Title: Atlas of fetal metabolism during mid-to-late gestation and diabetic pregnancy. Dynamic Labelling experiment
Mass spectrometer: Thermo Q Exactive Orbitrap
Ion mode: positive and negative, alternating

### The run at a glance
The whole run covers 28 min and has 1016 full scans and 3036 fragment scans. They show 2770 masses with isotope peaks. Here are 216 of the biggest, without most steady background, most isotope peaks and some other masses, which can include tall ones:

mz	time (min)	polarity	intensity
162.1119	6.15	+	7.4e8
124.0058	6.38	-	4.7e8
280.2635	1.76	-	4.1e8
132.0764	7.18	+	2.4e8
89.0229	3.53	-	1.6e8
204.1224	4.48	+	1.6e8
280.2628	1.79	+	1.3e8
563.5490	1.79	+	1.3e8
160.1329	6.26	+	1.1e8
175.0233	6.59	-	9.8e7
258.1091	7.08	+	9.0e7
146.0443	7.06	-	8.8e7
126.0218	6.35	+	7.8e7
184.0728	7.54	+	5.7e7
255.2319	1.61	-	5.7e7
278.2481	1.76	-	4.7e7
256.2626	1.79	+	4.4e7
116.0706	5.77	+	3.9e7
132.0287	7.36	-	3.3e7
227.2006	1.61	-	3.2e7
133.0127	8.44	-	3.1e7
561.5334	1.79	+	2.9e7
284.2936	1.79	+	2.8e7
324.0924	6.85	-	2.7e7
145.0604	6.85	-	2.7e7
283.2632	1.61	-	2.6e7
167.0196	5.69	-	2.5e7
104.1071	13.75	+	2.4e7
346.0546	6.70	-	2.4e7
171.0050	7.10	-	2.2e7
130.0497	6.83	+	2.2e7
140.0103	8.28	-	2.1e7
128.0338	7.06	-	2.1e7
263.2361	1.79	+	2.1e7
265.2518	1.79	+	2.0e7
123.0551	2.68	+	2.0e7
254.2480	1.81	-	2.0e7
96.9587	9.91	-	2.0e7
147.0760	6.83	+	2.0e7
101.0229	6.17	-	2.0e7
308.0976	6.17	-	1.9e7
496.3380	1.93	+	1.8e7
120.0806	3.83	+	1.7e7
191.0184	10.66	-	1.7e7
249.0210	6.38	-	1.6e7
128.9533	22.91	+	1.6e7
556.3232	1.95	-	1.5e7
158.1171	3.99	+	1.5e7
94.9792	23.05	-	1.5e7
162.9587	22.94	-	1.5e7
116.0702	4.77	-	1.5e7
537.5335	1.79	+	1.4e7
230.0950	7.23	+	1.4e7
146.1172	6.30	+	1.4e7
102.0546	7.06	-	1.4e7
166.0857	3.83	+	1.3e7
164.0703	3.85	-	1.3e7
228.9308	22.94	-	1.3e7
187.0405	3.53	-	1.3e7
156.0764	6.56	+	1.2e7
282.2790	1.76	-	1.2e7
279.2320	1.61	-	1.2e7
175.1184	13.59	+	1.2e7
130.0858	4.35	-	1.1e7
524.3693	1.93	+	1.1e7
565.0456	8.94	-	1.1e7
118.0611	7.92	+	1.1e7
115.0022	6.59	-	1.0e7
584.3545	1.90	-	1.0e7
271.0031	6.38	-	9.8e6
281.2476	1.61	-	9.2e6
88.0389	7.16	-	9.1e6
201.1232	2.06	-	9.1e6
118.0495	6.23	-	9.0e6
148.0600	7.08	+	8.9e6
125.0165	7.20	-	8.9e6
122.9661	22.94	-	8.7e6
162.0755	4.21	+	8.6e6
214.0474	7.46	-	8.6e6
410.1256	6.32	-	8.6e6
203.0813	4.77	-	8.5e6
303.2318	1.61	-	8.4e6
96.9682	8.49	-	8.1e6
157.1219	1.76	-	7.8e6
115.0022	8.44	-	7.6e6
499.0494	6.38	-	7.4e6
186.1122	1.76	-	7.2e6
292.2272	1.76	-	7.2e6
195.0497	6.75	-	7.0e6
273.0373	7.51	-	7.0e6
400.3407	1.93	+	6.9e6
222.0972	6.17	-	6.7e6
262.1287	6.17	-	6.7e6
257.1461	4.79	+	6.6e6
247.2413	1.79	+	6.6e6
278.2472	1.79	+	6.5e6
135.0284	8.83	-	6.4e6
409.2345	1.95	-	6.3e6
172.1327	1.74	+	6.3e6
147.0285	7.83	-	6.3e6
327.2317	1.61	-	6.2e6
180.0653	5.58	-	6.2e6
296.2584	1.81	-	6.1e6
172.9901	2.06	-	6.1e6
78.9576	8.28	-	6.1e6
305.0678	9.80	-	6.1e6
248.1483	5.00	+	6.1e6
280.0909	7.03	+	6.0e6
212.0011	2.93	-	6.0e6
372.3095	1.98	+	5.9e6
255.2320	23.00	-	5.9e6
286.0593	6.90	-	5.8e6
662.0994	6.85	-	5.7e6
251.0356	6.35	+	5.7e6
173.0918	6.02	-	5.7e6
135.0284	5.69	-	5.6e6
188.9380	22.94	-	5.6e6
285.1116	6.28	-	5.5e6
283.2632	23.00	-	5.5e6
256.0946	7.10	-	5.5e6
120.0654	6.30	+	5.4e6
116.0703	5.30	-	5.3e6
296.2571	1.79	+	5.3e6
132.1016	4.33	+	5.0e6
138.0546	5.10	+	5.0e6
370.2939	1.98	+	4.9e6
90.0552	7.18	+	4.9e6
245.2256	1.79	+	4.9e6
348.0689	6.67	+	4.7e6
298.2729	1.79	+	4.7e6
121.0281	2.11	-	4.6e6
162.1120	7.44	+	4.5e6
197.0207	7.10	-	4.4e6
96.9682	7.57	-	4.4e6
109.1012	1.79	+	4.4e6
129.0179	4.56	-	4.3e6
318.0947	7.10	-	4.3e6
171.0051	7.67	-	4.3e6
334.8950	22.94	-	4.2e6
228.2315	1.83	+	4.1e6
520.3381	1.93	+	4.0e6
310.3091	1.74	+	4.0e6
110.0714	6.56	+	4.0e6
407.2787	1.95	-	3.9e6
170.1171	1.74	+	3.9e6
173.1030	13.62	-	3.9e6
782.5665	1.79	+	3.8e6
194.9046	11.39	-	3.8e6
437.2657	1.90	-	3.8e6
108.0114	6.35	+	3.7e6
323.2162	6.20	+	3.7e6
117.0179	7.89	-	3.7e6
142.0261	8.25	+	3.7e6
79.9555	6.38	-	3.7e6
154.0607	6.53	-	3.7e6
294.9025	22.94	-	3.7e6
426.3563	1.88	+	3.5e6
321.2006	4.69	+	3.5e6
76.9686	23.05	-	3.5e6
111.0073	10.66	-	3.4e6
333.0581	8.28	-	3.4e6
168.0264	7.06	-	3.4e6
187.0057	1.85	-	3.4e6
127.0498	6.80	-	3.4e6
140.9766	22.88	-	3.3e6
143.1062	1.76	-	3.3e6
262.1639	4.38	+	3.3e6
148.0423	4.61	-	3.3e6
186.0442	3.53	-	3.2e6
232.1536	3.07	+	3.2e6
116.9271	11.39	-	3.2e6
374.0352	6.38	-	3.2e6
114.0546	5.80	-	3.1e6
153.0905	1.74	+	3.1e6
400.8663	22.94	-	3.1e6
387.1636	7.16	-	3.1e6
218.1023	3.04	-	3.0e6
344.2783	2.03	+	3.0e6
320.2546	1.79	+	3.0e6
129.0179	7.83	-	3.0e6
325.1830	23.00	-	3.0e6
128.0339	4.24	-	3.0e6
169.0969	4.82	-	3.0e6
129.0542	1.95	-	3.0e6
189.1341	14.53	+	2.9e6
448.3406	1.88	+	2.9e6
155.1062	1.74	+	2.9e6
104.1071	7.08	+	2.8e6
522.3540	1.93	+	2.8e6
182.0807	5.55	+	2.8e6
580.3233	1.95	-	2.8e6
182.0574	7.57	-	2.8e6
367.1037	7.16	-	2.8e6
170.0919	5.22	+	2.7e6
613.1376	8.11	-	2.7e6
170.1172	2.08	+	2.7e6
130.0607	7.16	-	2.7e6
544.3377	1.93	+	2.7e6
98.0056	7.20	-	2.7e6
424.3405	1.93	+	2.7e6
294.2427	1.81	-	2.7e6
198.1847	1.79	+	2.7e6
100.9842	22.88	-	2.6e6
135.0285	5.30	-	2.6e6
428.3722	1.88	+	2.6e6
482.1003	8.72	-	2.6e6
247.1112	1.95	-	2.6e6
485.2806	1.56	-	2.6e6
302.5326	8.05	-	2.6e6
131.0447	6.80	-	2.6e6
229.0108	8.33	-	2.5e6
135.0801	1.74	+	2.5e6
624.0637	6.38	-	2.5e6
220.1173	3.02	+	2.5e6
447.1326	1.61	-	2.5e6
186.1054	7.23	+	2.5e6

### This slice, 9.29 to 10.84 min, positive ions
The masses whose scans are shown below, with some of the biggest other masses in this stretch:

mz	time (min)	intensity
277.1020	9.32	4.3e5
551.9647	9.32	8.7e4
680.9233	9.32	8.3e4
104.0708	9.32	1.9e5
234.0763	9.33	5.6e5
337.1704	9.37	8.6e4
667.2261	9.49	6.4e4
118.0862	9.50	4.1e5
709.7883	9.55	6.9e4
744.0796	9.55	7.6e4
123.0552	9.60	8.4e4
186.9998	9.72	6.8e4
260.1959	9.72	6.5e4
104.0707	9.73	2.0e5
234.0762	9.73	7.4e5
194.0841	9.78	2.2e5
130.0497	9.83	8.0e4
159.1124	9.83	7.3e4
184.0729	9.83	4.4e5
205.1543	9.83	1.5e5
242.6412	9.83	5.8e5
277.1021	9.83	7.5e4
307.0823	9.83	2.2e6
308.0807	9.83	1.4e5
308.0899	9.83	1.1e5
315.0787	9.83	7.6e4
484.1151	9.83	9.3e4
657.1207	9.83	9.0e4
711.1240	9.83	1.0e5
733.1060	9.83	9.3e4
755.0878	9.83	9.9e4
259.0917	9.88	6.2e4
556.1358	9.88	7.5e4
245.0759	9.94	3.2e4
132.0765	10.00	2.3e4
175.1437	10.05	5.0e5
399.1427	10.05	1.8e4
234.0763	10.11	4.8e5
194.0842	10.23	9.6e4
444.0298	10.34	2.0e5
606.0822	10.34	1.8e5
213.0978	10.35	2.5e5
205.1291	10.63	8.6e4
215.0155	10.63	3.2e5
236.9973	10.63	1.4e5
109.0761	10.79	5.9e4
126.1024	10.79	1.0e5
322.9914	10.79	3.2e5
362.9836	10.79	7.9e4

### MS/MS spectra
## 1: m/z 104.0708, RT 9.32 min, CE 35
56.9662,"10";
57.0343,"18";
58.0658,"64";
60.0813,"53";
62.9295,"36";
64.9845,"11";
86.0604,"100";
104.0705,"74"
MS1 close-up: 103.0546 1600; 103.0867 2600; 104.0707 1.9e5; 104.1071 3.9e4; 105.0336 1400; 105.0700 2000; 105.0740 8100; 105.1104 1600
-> Likely 3-aminoisobutanoic acid, CC(CN)C(=O)O or a close isomer (C4H9NO2, [M+H]+). (p = 0.82).
Peaks:
- 104.0705 precursor
- 86.0604 C4H8NO+ (loss of H2O)
- 60.0813 C3H10N+ (loss of CO2)
- 58.0658 C3H8N+ (loss of CH2O2)
- 57.0343 C3H5O+ (loss of CH5NO)
Candidates for C4H9NO2 [M+H]+, with the chance of each:
- 3-aminoisobutanoic acid, CC(CN)C(=O)O, p=46%
- not listed, p=54%

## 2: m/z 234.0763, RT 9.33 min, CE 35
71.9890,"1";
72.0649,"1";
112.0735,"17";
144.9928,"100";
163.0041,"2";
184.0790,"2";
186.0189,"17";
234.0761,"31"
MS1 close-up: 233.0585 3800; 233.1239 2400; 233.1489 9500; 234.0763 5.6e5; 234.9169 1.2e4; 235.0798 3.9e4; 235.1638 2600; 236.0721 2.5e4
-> Tentatively C[N+](C)(CCO)CCCS(=O)(=O)[O-] (C7H17NO4S, [M+Na]+). (p = 0.53). Likely class: Organic sulfonic acids and derivatives.
Peaks:
- 234.0761 precursor
- 144.9928 C3H6NaO3S+ (loss of C4H11NO)
- 112.0735 C4H11NNaO+
Candidates for C7H17NO4S [M+Na]+, with the chance of each:
- C[N+](C)(CCO)CCCS(=O)(=O)[O-], p=53%
- not listed, p=47%

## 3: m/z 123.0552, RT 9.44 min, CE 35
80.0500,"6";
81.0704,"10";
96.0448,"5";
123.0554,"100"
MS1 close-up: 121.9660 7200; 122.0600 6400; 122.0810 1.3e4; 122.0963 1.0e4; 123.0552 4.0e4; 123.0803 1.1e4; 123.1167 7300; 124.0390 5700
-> Likely formula C6H6N2O ([M+H]+, ion C6H7N2O+). (p = 0.78).
Peaks:
- 123.0554 precursor
- 96.0448 C5H6NO+ (loss of HCN)
- 80.0500 C5H6N+ (loss of HNCO)
Candidates for C6H6N2O [M+H]+, with the chance of each:
- Nicotinamide, NC(=O)c1cccnc1, p=44%
- Isonicotinamide, NC(=O)c1ccncc1, p=25%
- 3H-[1,2,4]oxadiazolo[4,3-a]pyridine, C1=CC2=NOCN2C=C1, p=3%
- not listed, p=28%

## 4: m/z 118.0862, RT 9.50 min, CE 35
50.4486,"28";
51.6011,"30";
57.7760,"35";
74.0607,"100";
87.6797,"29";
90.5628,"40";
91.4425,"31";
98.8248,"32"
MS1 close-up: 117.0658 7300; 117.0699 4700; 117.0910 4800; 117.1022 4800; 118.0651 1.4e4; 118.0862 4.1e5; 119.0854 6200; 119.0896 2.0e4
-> The ion is C5H12NO2+. A better scan would help confirm this. Much of the strong signal is not assigned to this ion.

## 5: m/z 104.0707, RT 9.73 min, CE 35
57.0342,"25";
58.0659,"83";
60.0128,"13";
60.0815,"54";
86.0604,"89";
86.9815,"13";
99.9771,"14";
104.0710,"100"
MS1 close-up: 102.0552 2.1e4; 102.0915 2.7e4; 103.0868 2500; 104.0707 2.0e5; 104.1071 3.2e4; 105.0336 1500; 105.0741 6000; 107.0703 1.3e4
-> Likely 3-aminoisobutanoic acid, CC(CN)C(=O)O or a close isomer (C4H9NO2, [M+H]+). (p = 0.82).
Peaks:
- 104.0710 precursor
- 86.0604 C4H8NO+ (loss of H2O)
- 60.0815 C3H10N+ (loss of CO2)
- 58.0659 C3H8N+ (loss of CH2O2)
- 57.0342 C3H5O+ (loss of CH5NO)
Candidates for C4H9NO2 [M+H]+, with the chance of each:
- 3-aminoisobutanoic acid, CC(CN)C(=O)O, p=46%
- not listed, p=54%

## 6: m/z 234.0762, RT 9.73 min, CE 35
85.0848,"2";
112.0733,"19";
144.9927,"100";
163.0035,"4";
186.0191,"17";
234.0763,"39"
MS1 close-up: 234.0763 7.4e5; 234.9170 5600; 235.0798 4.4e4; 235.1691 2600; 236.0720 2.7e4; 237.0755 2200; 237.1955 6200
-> Tentatively C[N+](C)(CCO)CCCS(=O)(=O)[O-] (C7H17NO4S, [M+Na]+). (p = 0.53).
Peaks:
- 234.0763 precursor
- 144.9927 C3H6NaO3S+ (loss of C4H11NO)
- 112.0733 C4H11NNaO+
Candidates for C7H17NO4S [M+Na]+, with the chance of each:
- C[N+](C)(CCO)CCCS(=O)(=O)[O-], p=53%
- not listed, p=47%

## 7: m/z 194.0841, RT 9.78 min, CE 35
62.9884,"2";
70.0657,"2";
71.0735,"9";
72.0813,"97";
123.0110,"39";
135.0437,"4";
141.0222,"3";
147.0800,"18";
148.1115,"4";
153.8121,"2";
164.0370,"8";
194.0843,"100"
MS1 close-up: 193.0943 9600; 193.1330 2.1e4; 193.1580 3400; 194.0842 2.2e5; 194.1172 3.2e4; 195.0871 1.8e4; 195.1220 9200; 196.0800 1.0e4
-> Ion formula probably C7H16NO3S+. (p = 0.77).
Peaks:
- 194.0843 precursor
- 164.0370 C5H10NO3S+ (loss of C2H6)
- 123.0110 C3H7O3S+ (loss of C4H9N)
- 72.0813 C4H10N+

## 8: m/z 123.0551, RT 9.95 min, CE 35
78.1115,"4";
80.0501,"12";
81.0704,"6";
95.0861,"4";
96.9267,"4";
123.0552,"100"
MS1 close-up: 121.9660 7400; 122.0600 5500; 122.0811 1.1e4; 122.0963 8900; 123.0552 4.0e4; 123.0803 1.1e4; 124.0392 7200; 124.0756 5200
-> Ion formula probably C6H7N2O+.

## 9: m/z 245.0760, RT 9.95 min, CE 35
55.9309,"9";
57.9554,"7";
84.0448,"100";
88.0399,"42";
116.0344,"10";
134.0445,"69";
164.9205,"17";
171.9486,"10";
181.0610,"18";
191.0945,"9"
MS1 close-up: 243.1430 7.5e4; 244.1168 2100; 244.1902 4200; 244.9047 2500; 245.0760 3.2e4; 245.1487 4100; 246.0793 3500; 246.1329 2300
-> [M+H]+ of C9H12N2O6; a weak lead is PyroGlu-Asp, O=C(O)CC(NC(=O)C1CCC(=O)N1)C(=O)O or something close to it. (p = 0.52).
Peaks:
- 181.0610 C8H9N2O3+ (loss of CH2O2 + H2O)
- 134.0445 C4H8NO4+
- 116.0344 C4H6NO3+
- 88.0399 C3H6NO2+
- 84.0448 C4H6NO+
Candidates for C9H12N2O6 [M+H]+, with the chance of each:
- PyroGlu-Asp, O=C(O)CC(NC(=O)C1CCC(=O)N1)C(=O)O, p=37%
- not listed, p=63%

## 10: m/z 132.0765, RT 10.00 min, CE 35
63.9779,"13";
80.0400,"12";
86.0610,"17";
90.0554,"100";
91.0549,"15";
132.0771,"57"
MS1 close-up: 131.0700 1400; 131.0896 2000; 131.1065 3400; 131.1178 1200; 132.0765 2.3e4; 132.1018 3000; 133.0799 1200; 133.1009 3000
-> Likely formula C4H9N3O2 ([M+H]+, ion C4H10N3O2+). (p = 0.86).
Peaks:
- 132.0771 precursor
- 90.0554 C3H8NO2+ (loss of CH2N2)
Candidates for C4H9N3O2 [M+H]+, with the chance of each:
- Creatine, CN(CC(=O)O)C(=N)N, p=44%
- not listed, p=56%

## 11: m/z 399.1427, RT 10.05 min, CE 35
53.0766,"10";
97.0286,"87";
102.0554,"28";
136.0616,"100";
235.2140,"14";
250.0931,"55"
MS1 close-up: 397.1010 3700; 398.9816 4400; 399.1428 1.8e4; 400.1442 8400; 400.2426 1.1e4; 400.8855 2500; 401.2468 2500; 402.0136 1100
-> By mass alone: 102.0554 C4H8NO2+, 97.0286 C5H5O2+. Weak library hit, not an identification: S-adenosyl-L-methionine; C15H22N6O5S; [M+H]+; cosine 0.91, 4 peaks.

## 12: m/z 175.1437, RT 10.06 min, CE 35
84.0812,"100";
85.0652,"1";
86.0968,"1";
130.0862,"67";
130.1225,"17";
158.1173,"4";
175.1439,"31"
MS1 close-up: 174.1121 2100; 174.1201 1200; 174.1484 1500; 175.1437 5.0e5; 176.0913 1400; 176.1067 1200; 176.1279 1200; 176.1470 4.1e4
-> Likely formula C8H18N2O2 ([M+H]+, ion C8H19N2O2+). (p = 0.81). Likely class: Carboxylic acids and derivatives.
Peaks:
- 175.1439 precursor
- 130.1225 C7H16NO+ (loss of CH3NO)
- 130.0862 C6H12NO2+ (loss of C2H7N)
- 84.0812 C5H10N+ (loss of C3H9NO2)
Candidates for C8H18N2O2 [M+H]+, with the chance of each:
- N6,N6-Dimethyllysine, CN(C)CCCCC(N)C(=O)O, p=38%
- 2-amino-6-(ethylamino)hexanoic acid, CCNCCCCC(N)C(=O)O, p=5%
- not listed, p=57%

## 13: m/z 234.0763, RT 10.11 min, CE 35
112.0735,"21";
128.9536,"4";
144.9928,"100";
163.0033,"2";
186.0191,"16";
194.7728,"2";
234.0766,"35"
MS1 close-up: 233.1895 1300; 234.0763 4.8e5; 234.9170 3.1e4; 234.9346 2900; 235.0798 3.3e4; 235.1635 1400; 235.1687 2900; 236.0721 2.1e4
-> Tentatively C[N+](C)(CCO)CCCS(=O)(=O)[O-] (C7H17NO4S, [M+Na]+). (p = 0.53). Likely class: Organic sulfonic acids and derivatives.
Peaks:
- 234.0766 precursor
- 144.9928 C3H6NaO3S+ (loss of C4H11NO)
- 112.0735 C4H11NNaO+
Candidates for C7H17NO4S [M+Na]+, with the chance of each:
- C[N+](C)(CCO)CCCS(=O)(=O)[O-], p=53%
- not listed, p=47%

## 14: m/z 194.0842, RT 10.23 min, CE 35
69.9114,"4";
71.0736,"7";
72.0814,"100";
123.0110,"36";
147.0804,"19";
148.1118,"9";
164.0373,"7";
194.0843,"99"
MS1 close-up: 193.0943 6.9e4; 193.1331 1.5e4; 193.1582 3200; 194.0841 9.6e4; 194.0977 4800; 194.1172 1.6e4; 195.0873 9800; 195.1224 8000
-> Ion formula probably C7H16NO3S+. (p = 0.77).
Peaks:
- 194.0843 precursor
- 164.0373 C5H10NO3S+ (loss of C2H6)
- 123.0110 C3H7O3S+ (loss of C4H9N)
- 72.0814 C4H10N+

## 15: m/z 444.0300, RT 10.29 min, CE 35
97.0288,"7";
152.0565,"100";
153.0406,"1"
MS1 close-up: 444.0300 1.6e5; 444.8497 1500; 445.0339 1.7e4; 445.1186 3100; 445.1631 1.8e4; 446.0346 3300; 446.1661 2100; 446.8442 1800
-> [M+H]+ of C10H15N5O11P2, probably Guanosine diphosphate, Nc1nc(=O)c2ncn(C3OC(COP(=O)(O)OP(=O)(O)O)C(O)C3O)c2[nH]1. (p = 0.74). Likely class: Purine nucleotides.
Peaks:
- 152.0565 C5H6N5O+ protonated guanine
- 97.0288 C5H5O2+
Candidates for C10H15N5O11P2 [M+H]+, with the chance of each:
- Guanosine diphosphate, Nc1nc(=O)c2ncn(C3OC(COP(=O)(O)OP(=O)(O)O)C(O)C3O)c2[nH]1, p=74%
- not listed, p=26%

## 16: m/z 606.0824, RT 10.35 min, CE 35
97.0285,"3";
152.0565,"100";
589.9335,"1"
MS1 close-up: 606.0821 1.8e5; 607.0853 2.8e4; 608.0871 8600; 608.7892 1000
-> Likely formula C16H25N5O16P2 ([M+H]+, ion C16H26N5O16P2+). (p = 0.97).
Peaks:
- 152.0565 C5H6N5O+

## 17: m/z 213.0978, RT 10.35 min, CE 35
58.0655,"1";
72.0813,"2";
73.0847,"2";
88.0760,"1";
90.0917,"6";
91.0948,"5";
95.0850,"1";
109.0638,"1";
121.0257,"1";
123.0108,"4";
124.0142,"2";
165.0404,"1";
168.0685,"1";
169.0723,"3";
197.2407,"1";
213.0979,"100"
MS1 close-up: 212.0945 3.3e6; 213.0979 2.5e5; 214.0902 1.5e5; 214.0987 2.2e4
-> The ion is C7H18NO4S+. What was isolated is the M+1 isotope of that ion. (p = 0.98)

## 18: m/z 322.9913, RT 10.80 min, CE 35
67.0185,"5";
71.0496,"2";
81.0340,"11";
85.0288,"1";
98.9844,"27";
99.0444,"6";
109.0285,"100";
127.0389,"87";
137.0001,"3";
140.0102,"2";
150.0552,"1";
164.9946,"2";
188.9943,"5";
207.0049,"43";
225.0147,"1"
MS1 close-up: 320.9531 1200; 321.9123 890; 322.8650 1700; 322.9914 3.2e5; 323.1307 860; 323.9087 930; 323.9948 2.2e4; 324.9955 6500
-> The ion is C6H13O11P2+. (p = 1.00). Likely class: Organooxygen compounds.
Peaks:
- 127.0389 C6H7O3+
- 109.0285 C6H5O2+
- 99.0444 C5H7O2+
- 98.9844 H4O4P+
- 81.0340 C5H5O+
- 67.0185 C4H3O+

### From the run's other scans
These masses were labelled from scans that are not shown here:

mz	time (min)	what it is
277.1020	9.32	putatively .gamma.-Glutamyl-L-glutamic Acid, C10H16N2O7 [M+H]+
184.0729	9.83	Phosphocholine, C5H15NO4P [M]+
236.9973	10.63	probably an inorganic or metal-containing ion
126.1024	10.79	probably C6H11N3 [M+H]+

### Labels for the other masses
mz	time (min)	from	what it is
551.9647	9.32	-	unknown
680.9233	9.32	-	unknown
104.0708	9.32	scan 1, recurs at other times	likely 3-aminoisobutanoic acid or an isomer, C4H9NO2 [M+H]+ (perhaps background, or a peak's tail)
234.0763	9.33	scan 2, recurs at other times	tentatively C[N+](C)(CCO)CCCS(=O)(=O)[O-], C7H17NO4S [M+Na]+, usually a lab contaminant (perhaps background, or a peak's tail)
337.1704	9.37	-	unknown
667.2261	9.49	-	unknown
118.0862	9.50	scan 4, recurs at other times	probably C5H12NO2+ (the spectrum may be mixed) (perhaps background, or a peak's tail)
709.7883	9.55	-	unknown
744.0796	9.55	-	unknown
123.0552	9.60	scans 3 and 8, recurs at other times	probably C6H6N2O [M+H]+ (perhaps background, or a peak's tail)
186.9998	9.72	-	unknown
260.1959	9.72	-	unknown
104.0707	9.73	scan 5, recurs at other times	likely 3-aminoisobutanoic acid or an isomer, C4H9NO2 [M+H]+ (perhaps background, or a peak's tail)
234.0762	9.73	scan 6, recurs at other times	tentatively C[N+](C)(CCO)CCCS(=O)(=O)[O-], C7H17NO4S [M+Na]+, usually a lab contaminant (perhaps background, or a peak's tail)
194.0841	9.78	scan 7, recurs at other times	tentatively C7H16NO3S+ (perhaps background, or a peak's tail)
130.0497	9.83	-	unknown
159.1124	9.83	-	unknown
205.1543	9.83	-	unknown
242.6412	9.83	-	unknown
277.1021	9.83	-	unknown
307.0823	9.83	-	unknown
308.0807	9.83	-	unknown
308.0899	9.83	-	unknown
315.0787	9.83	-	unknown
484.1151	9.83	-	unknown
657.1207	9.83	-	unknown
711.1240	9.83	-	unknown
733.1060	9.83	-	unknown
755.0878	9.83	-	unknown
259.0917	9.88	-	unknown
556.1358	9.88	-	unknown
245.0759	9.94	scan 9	tentatively PyroGlu-Asp or an isomer, C9H12N2O6 [M+H]+
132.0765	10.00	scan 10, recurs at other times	probably C4H9N3O2 [M+H]+ (perhaps background, or a peak's tail)
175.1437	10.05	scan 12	probably C8H18N2O2 [M+H]+
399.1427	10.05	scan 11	unknown
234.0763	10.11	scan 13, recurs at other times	tentatively C[N+](C)(CCO)CCCS(=O)(=O)[O-], C7H17NO4S [M+Na]+, usually a lab contaminant (perhaps background, or a peak's tail)
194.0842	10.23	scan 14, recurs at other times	tentatively C7H16NO3S+ (perhaps background, or a peak's tail)
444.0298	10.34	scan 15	likely Guanosine diphosphate, C10H15N5O11P2 [M+H]+
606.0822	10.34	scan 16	probably C16H25N5O16P2 [M+H]+
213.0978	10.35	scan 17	perhaps an isotope peak of C7H18NO4S+
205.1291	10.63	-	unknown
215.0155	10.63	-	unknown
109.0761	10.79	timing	probably [M+H-NH3]+ of the molecule that gives 126.1024 (C6H11N3)
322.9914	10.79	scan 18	C6H13O11P2+
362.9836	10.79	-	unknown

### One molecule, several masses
- At 10.79 min, 2 masses probably come from one molecule, C6H11N3: 126.1024 [M+H]+ and 109.0761 [M+H-NH3]+.